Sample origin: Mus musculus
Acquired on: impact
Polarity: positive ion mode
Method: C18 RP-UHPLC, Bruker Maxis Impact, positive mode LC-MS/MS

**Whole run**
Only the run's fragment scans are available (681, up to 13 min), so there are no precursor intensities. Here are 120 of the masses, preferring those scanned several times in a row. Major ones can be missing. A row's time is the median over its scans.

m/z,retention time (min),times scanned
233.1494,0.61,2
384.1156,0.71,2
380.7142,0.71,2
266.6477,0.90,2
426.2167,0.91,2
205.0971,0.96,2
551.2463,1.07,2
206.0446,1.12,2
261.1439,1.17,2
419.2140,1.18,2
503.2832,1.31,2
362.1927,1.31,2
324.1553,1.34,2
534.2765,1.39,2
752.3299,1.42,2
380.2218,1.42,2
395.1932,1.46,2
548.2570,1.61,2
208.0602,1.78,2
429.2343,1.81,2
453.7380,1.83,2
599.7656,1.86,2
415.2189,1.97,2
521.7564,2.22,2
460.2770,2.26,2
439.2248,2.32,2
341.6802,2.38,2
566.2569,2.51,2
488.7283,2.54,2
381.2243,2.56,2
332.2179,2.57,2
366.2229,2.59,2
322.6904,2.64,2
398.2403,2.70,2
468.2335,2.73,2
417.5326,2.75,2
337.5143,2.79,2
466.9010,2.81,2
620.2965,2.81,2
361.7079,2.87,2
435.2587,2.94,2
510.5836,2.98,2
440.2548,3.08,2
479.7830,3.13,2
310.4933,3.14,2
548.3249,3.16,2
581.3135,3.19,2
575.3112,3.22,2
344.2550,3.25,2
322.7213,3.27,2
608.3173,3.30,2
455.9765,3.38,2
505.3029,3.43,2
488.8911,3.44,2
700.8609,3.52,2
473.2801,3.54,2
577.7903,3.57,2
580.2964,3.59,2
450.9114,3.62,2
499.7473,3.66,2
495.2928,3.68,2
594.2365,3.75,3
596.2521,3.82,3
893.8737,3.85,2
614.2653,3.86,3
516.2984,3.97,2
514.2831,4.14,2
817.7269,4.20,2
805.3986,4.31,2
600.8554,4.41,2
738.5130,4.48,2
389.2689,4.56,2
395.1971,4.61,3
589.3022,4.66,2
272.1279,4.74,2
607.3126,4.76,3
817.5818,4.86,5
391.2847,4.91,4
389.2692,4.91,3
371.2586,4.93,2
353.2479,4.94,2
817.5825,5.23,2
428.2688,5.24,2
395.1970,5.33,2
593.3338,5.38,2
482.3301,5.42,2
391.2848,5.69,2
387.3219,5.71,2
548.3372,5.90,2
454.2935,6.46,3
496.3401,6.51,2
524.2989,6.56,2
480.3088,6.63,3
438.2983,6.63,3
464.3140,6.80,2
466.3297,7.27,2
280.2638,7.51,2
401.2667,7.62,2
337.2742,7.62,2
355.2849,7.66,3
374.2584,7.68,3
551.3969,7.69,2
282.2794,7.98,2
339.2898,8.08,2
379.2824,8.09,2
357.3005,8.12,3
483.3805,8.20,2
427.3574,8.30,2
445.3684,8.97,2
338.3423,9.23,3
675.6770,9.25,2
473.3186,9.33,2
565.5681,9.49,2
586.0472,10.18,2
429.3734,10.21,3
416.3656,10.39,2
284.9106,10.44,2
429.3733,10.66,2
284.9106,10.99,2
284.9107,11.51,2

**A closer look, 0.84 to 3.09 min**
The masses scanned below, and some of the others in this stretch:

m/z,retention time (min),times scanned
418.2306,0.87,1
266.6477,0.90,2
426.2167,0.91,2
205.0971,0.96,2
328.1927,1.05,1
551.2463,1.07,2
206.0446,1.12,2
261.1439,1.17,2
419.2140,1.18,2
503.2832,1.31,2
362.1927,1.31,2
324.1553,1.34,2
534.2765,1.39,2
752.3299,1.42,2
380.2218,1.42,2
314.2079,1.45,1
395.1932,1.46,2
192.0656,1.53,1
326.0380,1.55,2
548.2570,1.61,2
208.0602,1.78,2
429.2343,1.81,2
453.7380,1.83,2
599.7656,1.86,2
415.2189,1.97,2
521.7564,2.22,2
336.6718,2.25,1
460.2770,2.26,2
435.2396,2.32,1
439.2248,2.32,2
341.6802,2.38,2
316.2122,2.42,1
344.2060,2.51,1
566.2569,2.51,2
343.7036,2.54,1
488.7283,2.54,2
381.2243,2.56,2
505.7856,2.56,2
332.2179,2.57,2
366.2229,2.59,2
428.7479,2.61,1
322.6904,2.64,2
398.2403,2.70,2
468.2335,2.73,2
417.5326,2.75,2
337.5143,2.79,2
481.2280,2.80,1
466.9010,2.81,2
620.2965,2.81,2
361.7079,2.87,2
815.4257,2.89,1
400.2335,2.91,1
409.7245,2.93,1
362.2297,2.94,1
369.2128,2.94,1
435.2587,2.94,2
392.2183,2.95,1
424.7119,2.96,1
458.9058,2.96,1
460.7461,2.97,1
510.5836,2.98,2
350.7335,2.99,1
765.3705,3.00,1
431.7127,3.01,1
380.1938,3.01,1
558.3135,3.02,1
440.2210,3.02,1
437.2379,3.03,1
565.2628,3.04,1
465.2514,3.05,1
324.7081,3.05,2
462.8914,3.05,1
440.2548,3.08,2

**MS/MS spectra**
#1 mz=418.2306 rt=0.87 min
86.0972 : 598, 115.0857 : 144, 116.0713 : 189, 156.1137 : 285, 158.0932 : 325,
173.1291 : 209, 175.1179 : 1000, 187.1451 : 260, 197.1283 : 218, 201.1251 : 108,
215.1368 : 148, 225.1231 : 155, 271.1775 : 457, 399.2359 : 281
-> Ion C17H32N5O7+, likely [M+H]+ of C17H31N5O7; structure open. Confidence 0.85. Likely class: Polypeptides. This scan alone may not settle the call.
Peak assignments:
225.1231 = C11H17N2O3+
201.1251 = C12H15N3+•
197.1283 = C10H17N2O2+
173.1291 = C8H17N2O2+
158.0932 = C6H12N3O2+
156.1137 = C7H14N3O+
116.0713 = C5H10NO2+
115.0857 = C5H11N2O+
86.0972 = C5H12N+

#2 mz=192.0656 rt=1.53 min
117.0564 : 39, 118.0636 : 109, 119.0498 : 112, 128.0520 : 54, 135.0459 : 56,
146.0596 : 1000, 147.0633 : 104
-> Tentatively 5-hydroxyindole-3-acetic acid, O=C(O)Cc1c[nH]c2ccc(O)cc12 (C10H9NO3, [M+H]+). Confidence 0.64. Likely class: Indoles and derivatives.
Structure candidates for C10H9NO3 [M+H]+, most likely first:
0.64 5-hydroxyindole-3-acetic acid, O=C(O)Cc1c[nH]c2ccc(O)cc12
0.36 other
Peak assignments:
146.0596 = C9H8NO+
119.0498 = C8H7O+

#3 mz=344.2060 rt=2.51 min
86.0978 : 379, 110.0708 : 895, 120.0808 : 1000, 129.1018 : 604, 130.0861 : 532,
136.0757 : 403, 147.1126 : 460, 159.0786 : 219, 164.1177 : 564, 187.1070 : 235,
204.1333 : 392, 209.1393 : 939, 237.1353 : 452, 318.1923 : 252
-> Small ions: 164.1177 C9H14N3+, 147.1126 C6H15N2O2+, 136.0757 C8H10NO+, 130.0861 C6H12NO2+, 110.0708 C5H8N3+.

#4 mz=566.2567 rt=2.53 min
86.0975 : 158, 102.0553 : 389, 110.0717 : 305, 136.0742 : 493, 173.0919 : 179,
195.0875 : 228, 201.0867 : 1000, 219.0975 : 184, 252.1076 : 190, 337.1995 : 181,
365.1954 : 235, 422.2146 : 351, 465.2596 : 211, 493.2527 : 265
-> Best ion formula, uncertain: C24H36N7O9+. Confidence 0.58.
Peak assignments:
493.2527 = C23H35N5O7+•
465.2596 = C22H35N5O6+•
252.1076 = C9H18NO7+
219.0975 = C8H15N2O5+
201.0867 = C8H13N2O4+
195.0875 = C8H11N4O2+
173.0919 = C7H13N2O3+
136.0742 = C6H8N4+•
110.0717 = C5H8N3+
102.0553 = C4H8NO2+

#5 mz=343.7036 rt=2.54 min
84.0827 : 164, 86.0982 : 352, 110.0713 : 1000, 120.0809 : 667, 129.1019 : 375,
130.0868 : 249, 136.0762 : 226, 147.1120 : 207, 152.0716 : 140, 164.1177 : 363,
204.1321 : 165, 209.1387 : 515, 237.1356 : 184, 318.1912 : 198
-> Small ions: 136.0762 C8H10NO+, 130.0868 C6H12NO2+, 129.1019 C6H13N2O+, 110.0713 C5H8N3+.

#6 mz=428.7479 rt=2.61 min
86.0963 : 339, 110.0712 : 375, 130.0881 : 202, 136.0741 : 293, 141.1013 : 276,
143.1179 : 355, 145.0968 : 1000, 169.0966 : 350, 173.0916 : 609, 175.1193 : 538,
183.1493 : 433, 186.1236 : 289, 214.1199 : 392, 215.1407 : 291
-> Small ions: 173.0916 C7H13N2O3+, 145.0968 C6H13N2O2+, 143.1179 C7H15N2O+, 110.0712 C5H8N3+, 86.0963 C5H12N+.

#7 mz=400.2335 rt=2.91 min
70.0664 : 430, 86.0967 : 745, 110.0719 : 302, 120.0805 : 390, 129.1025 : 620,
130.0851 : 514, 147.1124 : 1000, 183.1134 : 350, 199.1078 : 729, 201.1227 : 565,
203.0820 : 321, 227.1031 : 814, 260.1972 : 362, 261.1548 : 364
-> Small ions: 147.1124 C6H15N2O2+, 129.1025 C6H13N2O+, 86.0967 C5H12N+.

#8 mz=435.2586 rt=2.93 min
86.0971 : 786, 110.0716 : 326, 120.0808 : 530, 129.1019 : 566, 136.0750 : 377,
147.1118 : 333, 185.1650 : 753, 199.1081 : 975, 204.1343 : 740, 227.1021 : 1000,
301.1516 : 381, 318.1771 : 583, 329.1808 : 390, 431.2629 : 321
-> Small ions: 129.1019 C6H13N2O+.

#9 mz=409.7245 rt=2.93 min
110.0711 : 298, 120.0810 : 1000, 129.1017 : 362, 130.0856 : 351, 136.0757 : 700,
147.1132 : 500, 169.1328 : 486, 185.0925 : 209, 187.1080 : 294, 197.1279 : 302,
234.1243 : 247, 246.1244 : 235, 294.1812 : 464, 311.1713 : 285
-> Small ions: 147.1132 C6H15N2O2+, 136.0757 C8H10NO+, 110.0711 C5H8N3+.

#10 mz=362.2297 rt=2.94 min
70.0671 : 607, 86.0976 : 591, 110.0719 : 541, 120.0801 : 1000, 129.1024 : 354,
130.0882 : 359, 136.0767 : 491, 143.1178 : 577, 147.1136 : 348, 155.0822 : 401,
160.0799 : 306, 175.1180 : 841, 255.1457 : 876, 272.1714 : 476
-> Small ions: 143.1178 C7H15N2O+, 129.1024 C6H13N2O+.

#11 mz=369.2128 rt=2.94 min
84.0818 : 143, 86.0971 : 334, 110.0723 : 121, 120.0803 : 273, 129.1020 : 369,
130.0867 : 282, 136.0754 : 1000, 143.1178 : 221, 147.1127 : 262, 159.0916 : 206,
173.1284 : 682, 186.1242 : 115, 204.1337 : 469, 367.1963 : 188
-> Best ion formula, uncertain: C17H29N4O5+. Confidence 0.69.
Peak assignments:
204.1337 = C8H18N3O3+
186.1242 = C8H16N3O2+
173.1284 = C8H17N2O2+
159.0916 = C10H11N2+
147.1127 = C6H15N2O2+
143.1178 = C7H15N2O+
136.0754 = C8H10NO+
130.0867 = C6H12NO2+
129.1020 = C6H13N2O+
86.0971 = C5H12N+

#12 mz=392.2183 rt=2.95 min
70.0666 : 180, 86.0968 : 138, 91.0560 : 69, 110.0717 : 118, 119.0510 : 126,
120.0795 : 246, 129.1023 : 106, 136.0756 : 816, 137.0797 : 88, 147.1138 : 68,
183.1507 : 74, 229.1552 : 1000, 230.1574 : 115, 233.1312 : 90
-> [M+H]+ of C20H29N3O5; a weak lead is Tyr-Pro-Ile, CCC(C)C(NC(=O)C1CCCN1C(=O)C(N)Cc1ccc(O)cc1)C(=O)O or something close to it. Confidence 0.52.
Structure candidates for C20H29N3O5 [M+H]+, most likely first:
0.10 Tyr-Pro-Ile, CCC(C)C(NC(=O)C1CCCN1C(=O)C(N)Cc1ccc(O)cc1)C(=O)O
0.90 other
Peak assignments:
229.1552 = C11H21N2O3+
136.0756 = C8H10NO+
129.1023 = C6H13N2O+
110.0717 = C5H8N3+
86.0968 = C5H12N+

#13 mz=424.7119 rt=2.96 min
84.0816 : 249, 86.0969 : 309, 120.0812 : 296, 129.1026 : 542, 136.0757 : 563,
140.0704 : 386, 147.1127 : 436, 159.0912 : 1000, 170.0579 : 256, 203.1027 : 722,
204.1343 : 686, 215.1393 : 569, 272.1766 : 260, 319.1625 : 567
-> Small ions: 159.0912 C10H11N2+, 147.1127 C6H15N2O2+, 140.0704 C7H10NO2+, 136.0757 C8H10NO+, 129.1026 C6H13N2O+, 86.0969 C5H12N+.

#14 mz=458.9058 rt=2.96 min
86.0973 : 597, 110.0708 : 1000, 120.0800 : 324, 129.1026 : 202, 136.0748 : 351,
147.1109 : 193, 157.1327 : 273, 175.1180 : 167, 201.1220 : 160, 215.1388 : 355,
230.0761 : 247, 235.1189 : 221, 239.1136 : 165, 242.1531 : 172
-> Small ions: 129.1026 C6H13N2O+, 110.0708 C5H8N3+.

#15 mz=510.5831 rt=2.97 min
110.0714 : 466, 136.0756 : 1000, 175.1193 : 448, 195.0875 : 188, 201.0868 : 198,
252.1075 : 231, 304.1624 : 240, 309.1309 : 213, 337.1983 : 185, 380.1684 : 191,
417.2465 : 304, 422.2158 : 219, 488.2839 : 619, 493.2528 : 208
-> Small ions: 136.0756 C8H10NO+, 110.0714 C5H8N3+.

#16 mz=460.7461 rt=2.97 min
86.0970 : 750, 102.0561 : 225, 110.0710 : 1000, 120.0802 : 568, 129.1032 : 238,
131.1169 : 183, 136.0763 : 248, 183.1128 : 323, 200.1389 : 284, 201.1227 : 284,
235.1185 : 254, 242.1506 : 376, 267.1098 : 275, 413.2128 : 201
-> Small ions: 110.0710 C5H8N3+, 86.0970 C5H12N+.

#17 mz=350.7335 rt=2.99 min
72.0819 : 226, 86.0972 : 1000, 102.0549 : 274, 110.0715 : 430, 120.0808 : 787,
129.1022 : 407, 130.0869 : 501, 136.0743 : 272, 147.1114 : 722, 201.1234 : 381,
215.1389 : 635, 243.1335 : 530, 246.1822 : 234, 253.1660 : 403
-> Small ions: 130.0869 C6H12NO2+, 129.1022 C6H13N2O+, 110.0715 C5H8N3+, 102.0549 C4H8NO2+.

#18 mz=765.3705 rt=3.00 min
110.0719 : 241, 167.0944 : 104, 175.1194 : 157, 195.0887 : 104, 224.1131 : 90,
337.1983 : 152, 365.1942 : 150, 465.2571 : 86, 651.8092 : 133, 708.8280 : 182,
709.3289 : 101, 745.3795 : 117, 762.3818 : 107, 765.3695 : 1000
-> Unknown.

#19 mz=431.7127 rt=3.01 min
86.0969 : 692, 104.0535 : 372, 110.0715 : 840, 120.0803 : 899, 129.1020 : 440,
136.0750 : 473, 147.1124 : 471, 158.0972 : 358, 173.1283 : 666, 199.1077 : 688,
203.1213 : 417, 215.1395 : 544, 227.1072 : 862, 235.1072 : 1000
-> Small ions: 173.1283 C8H17N2O2+, 147.1124 C6H15N2O2+, 129.1020 C6H13N2O+, 110.0715 C5H8N3+, 86.0969 C5H12N+.

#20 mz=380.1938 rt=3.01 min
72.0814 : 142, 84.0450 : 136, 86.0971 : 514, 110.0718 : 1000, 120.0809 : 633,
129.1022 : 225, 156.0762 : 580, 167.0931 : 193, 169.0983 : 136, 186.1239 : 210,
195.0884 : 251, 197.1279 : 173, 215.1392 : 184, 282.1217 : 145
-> Small ions: 156.0762 C6H10N3O2+, 129.1022 C6H13N2O+, 86.0971 C5H12N+, 84.0450 C4H6NO+, 72.0814 C4H10N+.

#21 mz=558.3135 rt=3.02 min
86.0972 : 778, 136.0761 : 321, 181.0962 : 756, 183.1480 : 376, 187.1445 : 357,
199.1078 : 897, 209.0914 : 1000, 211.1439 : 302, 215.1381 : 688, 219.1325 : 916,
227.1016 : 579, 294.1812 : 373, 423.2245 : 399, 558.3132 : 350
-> Best ion formula, uncertain: C25H44N5O9+. Confidence 0.56.
Structure candidates for C25H43N5O9 [M+H]+, most likely first:
0.05 CCC(C)C(NC(=O)C1CCCN1C(=O)C(N)CCC(=O)O)C(=O)NC(CC(C)C)C(=O)NC(CO)C(=O)O (in silico)
0.03 CC(C)CC(NC(=O)C(NC(=O)C1CCCN1C(=O)C(N)C(C)C)C(C)O)C(=O)NC(CCC(=O)O)C(=O)O
0.03 CC(C)CC(NC(=O)C(CC(C)C)NC(=O)C1CCCN1C(=O)C(N)CCC(=O)O)C(=O)NC(CO)C(=O)O (in silico)
0.89 other
Peak assignments:
558.3132 = precursor
423.2245 = C20H31N4O6+
294.1812 = C15H24N3O3+
215.1381 = C10H19N2O3+
211.1439 = C11H19N2O2+
209.0914 = C10H13N2O3+
199.1078 = C9H15N2O3+
187.1445 = C9H19N2O2+
181.0962 = C9H13N2O2+
136.0761 = C8H10NO+
86.0972 = C5H12N+

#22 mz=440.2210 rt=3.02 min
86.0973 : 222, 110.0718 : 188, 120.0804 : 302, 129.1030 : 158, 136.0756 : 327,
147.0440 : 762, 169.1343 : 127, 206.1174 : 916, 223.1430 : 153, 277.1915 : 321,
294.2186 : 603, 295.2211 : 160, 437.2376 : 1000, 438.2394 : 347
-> Small ions: 136.0756 C8H10NO+.

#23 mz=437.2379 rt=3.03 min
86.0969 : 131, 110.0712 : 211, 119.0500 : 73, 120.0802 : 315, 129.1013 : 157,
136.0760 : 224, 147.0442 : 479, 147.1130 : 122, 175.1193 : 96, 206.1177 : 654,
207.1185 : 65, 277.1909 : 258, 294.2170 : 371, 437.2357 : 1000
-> Small ions: 147.1130 C6H15N2O2+, 136.0760 C8H10NO+, 110.0712 C5H8N3+, 86.0969 C5H12N+.

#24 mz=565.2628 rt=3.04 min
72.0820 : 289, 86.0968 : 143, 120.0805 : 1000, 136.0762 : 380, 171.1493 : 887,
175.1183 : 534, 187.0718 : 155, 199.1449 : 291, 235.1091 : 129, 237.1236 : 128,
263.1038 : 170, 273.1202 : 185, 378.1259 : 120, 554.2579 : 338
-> Small ions: 171.1493 C9H19N2O+, 136.0762 C8H10NO+, 86.0968 C5H12N+.

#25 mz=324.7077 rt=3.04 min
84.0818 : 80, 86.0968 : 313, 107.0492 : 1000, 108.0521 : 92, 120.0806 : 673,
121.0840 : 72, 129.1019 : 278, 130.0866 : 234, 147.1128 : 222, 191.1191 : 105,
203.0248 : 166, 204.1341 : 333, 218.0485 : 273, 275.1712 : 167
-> Small ions: 107.0492 C7H7O+, 86.0968 C5H12N+.

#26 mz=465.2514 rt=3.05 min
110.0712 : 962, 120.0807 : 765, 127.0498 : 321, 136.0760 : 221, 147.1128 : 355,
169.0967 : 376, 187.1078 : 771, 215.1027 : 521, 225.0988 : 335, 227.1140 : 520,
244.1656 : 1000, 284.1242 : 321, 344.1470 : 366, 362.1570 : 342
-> Small ions: 147.1128 C6H15N2O2+, 136.0760 C8H10NO+, 127.0498 C5H7N2O2+, 110.0712 C5H8N3+.

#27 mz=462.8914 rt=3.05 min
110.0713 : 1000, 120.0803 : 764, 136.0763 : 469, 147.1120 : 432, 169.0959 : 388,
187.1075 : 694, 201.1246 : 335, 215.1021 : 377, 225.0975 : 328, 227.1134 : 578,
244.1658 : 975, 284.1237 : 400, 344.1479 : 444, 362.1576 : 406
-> Small ions: 136.0763 C8H10NO+, 110.0713 C5H8N3+.

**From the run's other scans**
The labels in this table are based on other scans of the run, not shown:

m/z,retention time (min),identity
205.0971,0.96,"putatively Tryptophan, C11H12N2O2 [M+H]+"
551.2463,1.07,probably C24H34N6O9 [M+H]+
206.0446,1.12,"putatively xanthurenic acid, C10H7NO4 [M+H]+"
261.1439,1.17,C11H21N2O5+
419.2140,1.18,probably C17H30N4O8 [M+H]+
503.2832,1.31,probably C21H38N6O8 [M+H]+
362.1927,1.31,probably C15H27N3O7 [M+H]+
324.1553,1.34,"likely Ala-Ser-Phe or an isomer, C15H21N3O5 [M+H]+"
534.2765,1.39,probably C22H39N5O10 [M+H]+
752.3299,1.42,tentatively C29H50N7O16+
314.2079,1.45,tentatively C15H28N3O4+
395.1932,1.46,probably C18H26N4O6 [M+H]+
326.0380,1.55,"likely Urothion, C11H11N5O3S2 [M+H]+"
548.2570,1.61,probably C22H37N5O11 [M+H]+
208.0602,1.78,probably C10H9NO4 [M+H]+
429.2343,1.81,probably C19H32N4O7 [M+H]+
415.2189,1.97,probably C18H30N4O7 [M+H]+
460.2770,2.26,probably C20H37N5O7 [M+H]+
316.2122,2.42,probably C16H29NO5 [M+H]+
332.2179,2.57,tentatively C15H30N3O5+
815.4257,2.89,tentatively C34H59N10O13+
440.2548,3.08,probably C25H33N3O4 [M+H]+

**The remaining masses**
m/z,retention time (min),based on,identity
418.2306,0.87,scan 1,probably C17H31N5O7 [M+H]+
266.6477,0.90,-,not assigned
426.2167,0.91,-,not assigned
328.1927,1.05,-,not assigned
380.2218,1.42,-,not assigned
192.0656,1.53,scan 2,"tentatively 5-hydroxyindole-3-acetic acid, C10H9NO3 [M+H]+"
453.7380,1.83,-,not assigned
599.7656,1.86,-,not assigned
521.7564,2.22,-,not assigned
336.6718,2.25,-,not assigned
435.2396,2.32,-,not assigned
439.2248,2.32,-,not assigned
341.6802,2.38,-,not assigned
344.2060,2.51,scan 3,not assigned
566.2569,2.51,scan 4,tentatively C24H36N7O9+
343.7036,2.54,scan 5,not assigned
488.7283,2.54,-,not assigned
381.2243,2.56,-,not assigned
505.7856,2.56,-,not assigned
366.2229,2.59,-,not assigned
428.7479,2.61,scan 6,not assigned
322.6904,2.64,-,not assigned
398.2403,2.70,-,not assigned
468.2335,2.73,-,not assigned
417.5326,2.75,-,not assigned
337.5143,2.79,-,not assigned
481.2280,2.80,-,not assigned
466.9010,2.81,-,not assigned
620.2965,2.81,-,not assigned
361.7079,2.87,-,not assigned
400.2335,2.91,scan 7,not assigned
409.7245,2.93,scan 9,not assigned
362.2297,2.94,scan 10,not assigned
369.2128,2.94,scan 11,tentatively C17H29N4O5+
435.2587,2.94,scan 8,not assigned
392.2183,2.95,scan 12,"tentatively Tyr-Pro-Ile or an isomer, C20H29N3O5 [M+H]+"
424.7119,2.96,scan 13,not assigned
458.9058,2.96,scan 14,not assigned
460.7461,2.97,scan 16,not assigned
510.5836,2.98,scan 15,not assigned
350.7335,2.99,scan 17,not assigned
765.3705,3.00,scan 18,not assigned
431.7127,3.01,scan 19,not assigned
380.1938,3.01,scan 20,not assigned
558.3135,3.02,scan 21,tentatively C25H44N5O9+
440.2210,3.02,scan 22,not assigned
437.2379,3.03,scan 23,not assigned
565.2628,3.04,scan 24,not assigned
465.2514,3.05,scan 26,not assigned
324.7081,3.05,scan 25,not assigned
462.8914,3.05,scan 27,not assigned